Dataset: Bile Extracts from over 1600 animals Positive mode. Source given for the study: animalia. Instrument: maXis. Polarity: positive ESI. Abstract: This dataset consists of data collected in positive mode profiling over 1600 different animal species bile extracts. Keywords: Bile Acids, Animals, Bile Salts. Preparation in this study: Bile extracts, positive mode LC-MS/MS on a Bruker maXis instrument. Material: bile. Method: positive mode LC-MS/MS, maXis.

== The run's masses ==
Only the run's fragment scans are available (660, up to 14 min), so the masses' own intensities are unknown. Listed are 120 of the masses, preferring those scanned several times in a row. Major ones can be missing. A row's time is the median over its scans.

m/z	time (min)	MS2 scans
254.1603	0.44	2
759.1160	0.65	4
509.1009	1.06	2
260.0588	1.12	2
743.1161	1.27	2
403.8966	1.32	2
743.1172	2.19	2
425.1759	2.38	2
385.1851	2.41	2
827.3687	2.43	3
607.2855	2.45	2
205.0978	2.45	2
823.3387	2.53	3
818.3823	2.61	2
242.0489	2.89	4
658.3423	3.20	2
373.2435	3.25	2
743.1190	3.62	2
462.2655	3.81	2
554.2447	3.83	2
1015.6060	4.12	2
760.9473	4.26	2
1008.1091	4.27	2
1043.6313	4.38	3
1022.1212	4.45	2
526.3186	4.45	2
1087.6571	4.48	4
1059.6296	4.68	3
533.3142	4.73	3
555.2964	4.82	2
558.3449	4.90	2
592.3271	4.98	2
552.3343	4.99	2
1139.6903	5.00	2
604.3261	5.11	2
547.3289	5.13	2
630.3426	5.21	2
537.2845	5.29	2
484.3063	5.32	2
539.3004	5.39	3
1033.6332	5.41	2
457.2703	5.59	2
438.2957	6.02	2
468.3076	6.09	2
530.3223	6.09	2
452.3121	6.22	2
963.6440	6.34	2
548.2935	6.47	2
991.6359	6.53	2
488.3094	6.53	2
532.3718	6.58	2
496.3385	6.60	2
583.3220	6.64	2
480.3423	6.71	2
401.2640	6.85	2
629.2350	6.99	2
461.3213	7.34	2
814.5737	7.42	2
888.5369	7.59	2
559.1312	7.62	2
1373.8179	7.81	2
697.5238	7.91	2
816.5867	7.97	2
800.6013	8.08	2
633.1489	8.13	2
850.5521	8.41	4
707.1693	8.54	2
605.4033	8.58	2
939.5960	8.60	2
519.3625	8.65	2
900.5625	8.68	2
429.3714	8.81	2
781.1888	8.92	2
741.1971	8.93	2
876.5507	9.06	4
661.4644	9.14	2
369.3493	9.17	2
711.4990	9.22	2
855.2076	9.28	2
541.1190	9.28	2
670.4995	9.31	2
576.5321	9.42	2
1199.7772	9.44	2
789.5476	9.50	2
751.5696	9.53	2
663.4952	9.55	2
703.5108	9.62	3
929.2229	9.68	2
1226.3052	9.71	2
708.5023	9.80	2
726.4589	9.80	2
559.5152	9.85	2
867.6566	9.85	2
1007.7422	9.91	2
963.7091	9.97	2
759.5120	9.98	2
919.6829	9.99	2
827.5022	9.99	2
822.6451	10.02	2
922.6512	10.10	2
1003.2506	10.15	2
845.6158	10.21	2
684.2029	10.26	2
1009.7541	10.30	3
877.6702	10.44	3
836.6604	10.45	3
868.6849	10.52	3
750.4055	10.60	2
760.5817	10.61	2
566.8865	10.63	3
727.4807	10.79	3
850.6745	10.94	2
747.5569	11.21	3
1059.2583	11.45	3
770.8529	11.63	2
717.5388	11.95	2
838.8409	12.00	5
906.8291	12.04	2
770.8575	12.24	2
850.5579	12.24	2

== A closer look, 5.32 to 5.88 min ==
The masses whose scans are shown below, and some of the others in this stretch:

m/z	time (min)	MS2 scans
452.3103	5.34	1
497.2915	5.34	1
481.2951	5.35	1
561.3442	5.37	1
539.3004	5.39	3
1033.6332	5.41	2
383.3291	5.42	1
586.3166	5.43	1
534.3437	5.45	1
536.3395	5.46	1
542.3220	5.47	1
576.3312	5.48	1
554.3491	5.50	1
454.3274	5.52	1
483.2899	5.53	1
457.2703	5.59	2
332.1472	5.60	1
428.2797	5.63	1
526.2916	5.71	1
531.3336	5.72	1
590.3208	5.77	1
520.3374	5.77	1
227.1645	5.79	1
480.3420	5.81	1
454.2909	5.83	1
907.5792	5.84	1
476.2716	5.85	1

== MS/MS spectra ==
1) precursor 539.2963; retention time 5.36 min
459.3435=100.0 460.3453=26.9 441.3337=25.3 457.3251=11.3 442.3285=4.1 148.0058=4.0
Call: C27H48NaO7S+; most likely C27H48O7S as [M+Na]+. No structure assigned. Confidence 0.84. Likely class: Steroids and steroid derivatives.
Peak assignments:
  459.3435 C27H48NaO4+ (loss of SO3)
  457.3251 C27H46NaO4+ (loss of H2O3S)
  441.3337 C27H46NaO3+ (loss of H2O4S)

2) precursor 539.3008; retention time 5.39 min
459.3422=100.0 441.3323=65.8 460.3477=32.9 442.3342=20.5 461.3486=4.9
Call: C27H48NaO7S+; most likely C27H48O7S as [M+Na]+. No structure assigned. Confidence 0.87. Likely class: Steroids and steroid derivatives.
Peak assignments:
  459.3422 C27H48NaO4+ (loss of SO3)
  441.3323 C27H46NaO3+ (loss of H2O4S)

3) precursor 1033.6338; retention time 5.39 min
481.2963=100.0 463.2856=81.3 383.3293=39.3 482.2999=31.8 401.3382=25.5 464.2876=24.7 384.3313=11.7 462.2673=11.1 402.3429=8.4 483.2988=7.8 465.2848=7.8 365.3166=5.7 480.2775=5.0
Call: Best ion formula, uncertain: C54H97O14S2+. Confidence 0.83. Likely class: Steroids and steroid derivatives.
Peak assignments:
  401.3382 C27H45O2+
  383.3293 C27H43O+

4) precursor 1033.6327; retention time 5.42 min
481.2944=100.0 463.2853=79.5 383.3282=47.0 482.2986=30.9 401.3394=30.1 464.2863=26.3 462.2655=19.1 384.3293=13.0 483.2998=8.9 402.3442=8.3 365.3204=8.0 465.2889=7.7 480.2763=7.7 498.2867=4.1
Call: Best ion formula, uncertain: C54H97O14S2+. Confidence 0.83. Likely class: Steroids and steroid derivatives.
Peak assignments:
  401.3394 C27H45O2+
  383.3282 C27H43O+

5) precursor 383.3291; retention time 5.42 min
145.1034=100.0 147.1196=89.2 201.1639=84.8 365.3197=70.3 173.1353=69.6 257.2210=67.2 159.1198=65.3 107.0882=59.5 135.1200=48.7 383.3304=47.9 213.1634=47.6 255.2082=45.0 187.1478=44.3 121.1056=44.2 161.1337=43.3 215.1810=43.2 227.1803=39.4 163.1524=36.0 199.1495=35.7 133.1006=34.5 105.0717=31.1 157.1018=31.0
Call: The ion is C27H43O+. A better scan would help confirm this. Some main peaks are unassigned, so the spectrum may be mixed.

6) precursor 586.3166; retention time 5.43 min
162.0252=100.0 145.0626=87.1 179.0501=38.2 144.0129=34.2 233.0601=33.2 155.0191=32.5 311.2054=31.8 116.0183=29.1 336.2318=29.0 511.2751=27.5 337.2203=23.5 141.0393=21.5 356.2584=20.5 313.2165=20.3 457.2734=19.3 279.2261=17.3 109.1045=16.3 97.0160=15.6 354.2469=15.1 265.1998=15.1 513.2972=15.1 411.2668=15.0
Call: Mass differences fit C5H7NO3 to 457.2734.

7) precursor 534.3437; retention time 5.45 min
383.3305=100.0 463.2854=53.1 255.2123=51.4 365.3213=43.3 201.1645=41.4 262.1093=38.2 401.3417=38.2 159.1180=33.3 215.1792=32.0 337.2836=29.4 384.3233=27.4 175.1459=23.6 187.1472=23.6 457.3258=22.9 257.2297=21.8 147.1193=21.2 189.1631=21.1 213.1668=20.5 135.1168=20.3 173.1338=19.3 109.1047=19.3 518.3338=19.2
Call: Elutes with scan 1, and together they fit one molecule, C27H48O7S, as [M+Na]+ there and [M+NH4]+ here. That would make the ion C27H52NO7S+.
Peak assignments:
  463.2854 C27H43O4S+
  401.3417 C24H49O2S+ (loss of C3H3NO5)
  365.3213 C24H45S+ (loss of C3H7NO7)
  262.1093 C11H20NO4S+
  257.2297 C16H33S+
  215.1792 C16H23+
  213.1668 C13H25S+
  201.1645 C15H21+
  189.1631 C14H21+
  187.1472 C14H19+
  147.1193 C8H19S+
  135.1168 C10H15+

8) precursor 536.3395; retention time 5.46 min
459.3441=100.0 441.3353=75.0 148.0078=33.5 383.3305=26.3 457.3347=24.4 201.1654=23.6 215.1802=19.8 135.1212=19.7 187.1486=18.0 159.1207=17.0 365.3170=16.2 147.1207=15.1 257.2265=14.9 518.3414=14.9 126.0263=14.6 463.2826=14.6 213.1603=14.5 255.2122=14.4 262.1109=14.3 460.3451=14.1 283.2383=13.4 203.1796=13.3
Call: Best ion formula, uncertain: C30H50NO5S+. A better scan would help confirm this. Confidence 0.75.
Peak assignments:
  459.3441 C29H47O4+ (loss of CH3NOS)
  441.3353 C29H45O3+ (loss of CH5NO2S)
  365.3170 C27H41+ (loss of C3H9NO5S)
  262.1109 C11H20NO4S+
  257.2265 C19H29+
  215.1802 C16H23+
  203.1796 C15H23+
  201.1654 C12H25S+
  187.1486 C14H19+
  159.1207 C9H19S+
  147.1207 C8H19S+

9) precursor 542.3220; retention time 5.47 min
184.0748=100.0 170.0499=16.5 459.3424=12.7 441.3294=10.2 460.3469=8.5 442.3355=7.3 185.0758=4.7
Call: C28H49NO7P+; most likely C28H48NO7P as [M+H]+. No structure assigned. Confidence 0.94. Likely class: Glycerophospholipids.
Peak assignments:
  184.0748 C12H10NO+

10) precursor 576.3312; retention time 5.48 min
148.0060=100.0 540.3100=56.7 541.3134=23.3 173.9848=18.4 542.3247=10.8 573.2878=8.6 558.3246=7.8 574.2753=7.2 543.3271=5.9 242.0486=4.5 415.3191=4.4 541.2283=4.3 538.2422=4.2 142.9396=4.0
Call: Best ion formula, uncertain: C30H51NNaO6S+. Confidence 0.70. Likely class: Steroids and steroid derivatives.
Ranked candidates for C30H51NO6S [M+Na]+:
  CC(C=CC(C)C1CCC2C3C(O)CC4CC(O)CCC4(C)C3CCC12C)C(C)C(=O)NCCS(=O)(=O)O (in silico) 0.07
  CC(C)C(C=CC(C)C1CCC2C3C(O)CC4CC(O)CCC4(C)C3CCC12C)C(=O)NCCS(=O)(=O)O (in silico) 0.03
  other 0.90
Peak assignments:
  558.3246 C30H49NNaO5S+ (loss of H2O)
  242.0486 C10H12NO4S+
  173.9848 C5H4NO4S+
  148.0060 C4H6NO3S+
  142.9396 C2NaO4S+

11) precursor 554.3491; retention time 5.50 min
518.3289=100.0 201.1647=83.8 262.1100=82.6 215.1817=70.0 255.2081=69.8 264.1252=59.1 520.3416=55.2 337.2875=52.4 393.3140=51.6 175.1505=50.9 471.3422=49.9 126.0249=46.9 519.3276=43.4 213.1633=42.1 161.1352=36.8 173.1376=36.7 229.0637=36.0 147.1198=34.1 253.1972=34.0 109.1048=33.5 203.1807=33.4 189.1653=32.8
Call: The ion is C30H52NO6S+. Confidence 0.96. Likely class: Steroids and steroid derivatives.
Peak assignments:
  518.3289 C30H48NO4S+ (loss of 2 H2O)
  393.3140 C28H41O+
  337.2875 C25H37+
  264.1252 C11H22NO4S+
  262.1100 C11H20NO4S+
  253.1972 C16H29S+
  229.0637 C17H9O+
  215.1817 C13H27S+
  213.1633 C16H21+
  203.1807 C15H23+
  201.1647 C15H21+
  175.1505 C10H23S+
  161.1352 C9H21S+
  147.1198 C8H19S+

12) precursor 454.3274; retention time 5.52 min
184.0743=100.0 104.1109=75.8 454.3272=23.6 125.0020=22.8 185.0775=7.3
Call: Best ion formula, uncertain: C22H49NO6P+. A better scan would help confirm this.

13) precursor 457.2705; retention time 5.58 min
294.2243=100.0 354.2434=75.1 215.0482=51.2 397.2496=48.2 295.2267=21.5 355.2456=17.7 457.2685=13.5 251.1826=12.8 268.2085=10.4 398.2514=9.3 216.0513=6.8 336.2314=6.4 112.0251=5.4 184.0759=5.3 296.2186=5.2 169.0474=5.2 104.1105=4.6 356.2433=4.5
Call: Mass differences fit C2H4O2 to 397.2496. Candidate ion formulas, none certain: C23H41N2O5S+ 0.12.

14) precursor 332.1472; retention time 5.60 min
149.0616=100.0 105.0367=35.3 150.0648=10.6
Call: Best ion formula, uncertain: C18H22NO5+. This ion alone may not settle the call. Some main peaks are unassigned, so the spectrum may be mixed.

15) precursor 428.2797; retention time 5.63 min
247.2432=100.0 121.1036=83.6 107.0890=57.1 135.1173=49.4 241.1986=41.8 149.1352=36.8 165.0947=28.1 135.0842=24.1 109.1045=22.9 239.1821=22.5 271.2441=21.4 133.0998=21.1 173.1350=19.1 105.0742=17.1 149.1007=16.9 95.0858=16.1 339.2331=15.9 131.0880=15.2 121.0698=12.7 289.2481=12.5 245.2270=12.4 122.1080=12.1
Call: Best ion formula, uncertain: C26H38NO4+. A better scan would help confirm this. Some main peaks are unassigned, so the spectrum may be mixed.

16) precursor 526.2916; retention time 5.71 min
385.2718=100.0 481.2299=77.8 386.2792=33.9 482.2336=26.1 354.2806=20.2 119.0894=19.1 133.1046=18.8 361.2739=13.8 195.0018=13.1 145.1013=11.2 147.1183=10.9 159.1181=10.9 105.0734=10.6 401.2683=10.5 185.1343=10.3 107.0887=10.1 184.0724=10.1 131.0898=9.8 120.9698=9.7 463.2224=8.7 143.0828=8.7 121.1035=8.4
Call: Best ion formula, uncertain: C27H45NO7P+.

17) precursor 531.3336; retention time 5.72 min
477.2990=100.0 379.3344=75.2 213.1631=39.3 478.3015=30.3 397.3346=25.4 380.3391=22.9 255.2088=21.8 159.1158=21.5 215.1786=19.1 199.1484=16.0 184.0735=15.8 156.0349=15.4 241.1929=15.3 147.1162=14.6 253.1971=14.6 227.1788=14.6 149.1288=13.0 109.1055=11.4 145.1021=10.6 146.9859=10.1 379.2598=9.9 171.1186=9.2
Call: The ion is C28H51O7S+. Confidence 0.99. Likely class: Steroids and steroid derivatives.
Peak assignments:
  477.2990 C28H45O4S+ (loss of 3 H2O)
  379.2598 C26H35O2+
  255.2088 C19H27+
  253.1971 C16H29S+
  241.1929 C18H25+
  227.1788 C17H23+
  215.1786 C16H23+
  213.1631 C16H21+
  199.1484 C15H19+
  171.1186 C10H19S+
  159.1158 C12H15+
  147.1162 C11H15+
  145.1021 C11H13+

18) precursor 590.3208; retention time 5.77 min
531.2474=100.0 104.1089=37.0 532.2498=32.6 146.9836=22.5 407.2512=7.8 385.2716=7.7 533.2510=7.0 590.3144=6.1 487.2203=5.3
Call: Tentatively the lipid LPC 22:6 (C30H50NO7P, [M+Na]+). Confidence 0.63.
Peak assignments:
  590.3144 C30H50NNaO7P+ (precursor)
  531.2474 C27H41NaO7P+ (loss of C3H9N)
  487.2203 C25H37NaO6P+ (loss of C5H13NO)
  146.9836 C4H4O4P+

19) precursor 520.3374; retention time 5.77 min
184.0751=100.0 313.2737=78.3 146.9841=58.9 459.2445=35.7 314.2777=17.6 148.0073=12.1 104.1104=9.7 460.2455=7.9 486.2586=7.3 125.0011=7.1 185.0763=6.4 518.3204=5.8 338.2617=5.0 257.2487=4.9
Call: Tentatively the lipid LPC 18:2 (C26H50NO7P, [M+H]+). Confidence 0.52.
Peak assignments:
  313.2737 C19H37O3+
  257.2487 C16H33O2+
  184.0751 C12H10NO+
  146.9841 C4H4O4P+

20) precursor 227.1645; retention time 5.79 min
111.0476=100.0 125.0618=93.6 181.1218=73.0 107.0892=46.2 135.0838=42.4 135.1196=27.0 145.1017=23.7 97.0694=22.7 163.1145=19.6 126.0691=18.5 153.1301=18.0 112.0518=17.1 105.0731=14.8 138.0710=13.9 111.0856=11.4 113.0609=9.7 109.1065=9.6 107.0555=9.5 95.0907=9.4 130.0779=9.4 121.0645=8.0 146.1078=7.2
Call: Mass differences fit C2H6O to 181.1218. Low-mass fragments fit 113.0609 C6H9O2+.

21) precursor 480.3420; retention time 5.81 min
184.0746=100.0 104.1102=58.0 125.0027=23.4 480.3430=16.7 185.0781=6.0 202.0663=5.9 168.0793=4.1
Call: C24H51NO6P+; most likely C24H50NO6P as [M+H]+. No structure assigned.

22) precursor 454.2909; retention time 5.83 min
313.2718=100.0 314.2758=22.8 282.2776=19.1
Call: [M+H]+ of LPE 16:0, C21H44NO7P (rule-based lipid annotation).
Peak assignments:
  313.2718 C19H37O3+ (loss of C2H8NO4P)
  282.2776 C18H36NO+ (loss of C3H9O6P)

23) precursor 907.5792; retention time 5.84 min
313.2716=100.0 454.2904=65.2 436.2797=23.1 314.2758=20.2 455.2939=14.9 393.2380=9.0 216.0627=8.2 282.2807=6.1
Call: Appears at about the same time as scan 22, and the two masses fit one molecule, C21H44NO7P, as [M+H]+ there and [2M+H]+ here. So this ion is probably C42H89N2O14P2+.
Peak assignments:
  454.2904 C21H45NO7P+
  436.2797 C21H43NO6P+
  313.2716 C19H37O3+
  282.2807 C18H36NO+
  216.0627 C5H15NO6P+

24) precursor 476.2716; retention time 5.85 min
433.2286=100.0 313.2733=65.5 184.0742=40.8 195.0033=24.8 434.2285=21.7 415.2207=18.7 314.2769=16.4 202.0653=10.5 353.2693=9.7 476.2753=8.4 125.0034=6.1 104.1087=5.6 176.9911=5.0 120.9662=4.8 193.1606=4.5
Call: Elutes with scan 22, and together they fit one molecule, C21H44NO7P, as [M+H]+ there and [M+Na]+ here. Tentatively the lipid LPE 16:0 (C21H44NO7P, [M+Na]+). Confidence 0.66.
Peak assignments:
  476.2753 C21H44NNaO7P+ (precursor)
  434.2285 C18H38NNaO7P+ (loss of C3H6)
  433.2286 C19H39NaO7P+ (loss of C2H5N)
  415.2207 C19H37NaO6P+ (loss of C2H7NO)
  313.2733 C19H37O3+ (loss of C2H7NNaO4P)
  195.0033 C3H9NaO6P+
  176.9911 C3H7NaO5P+

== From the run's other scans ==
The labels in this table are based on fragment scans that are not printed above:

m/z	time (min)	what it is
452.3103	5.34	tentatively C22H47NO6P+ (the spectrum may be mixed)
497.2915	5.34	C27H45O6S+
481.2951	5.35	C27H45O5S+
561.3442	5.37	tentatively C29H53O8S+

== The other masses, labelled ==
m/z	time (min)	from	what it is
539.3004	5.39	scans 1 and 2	probably C27H48O7S [M+Na]+
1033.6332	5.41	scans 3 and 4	tentatively C54H97O14S2+
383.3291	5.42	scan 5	probably C27H43O+ (the spectrum may be mixed)
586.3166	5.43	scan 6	unlabelled
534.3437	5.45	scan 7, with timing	probably [M+NH4]+ of the molecule that gives 539.3004 (C27H48O7S)
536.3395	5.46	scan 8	tentatively C30H50NO5S+
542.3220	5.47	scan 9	probably C28H48NO7P [M+H]+
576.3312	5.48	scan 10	tentatively C30H51NNaO6S+
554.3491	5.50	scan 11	C30H52NO6S+
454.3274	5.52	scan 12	tentatively C22H49NO6P+
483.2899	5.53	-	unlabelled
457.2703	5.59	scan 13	unlabelled
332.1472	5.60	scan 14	tentatively C18H22NO5+ (the spectrum may be mixed)
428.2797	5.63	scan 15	tentatively C26H38NO4+ (the spectrum may be mixed)
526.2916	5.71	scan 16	tentatively C27H45NO7P+
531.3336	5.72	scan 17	C28H51O7S+
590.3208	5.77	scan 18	tentatively LPC 22:6, C30H50NO7P [M+Na]+
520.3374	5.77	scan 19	tentatively LPC 18:2, C26H50NO7P [M+H]+
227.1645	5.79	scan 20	unlabelled
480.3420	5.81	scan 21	probably C24H50NO6P [M+H]+
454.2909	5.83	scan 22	LPE 16:0, C21H44NO7P [M+H]+
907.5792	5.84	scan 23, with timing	probably [2M+H]+ of the molecule that gives 454.2909 (LPE 16:0)
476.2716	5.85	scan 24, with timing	probably [M+Na]+ of the molecule that gives 454.2909 (LPE 16:0)

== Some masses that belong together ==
- At 5.39 min, 2 masses probably come from one molecule, C27H48O7S: 539.3004 [M+Na]+ and 534.3437 [M+NH4]+.
- At 5.83 min, 3 masses probably come from one molecule, LPE 16:0 (C21H44NO7P): 454.2909 [M+H]+, 476.2716 [M+Na]+ and 907.5792 [2M+H]+.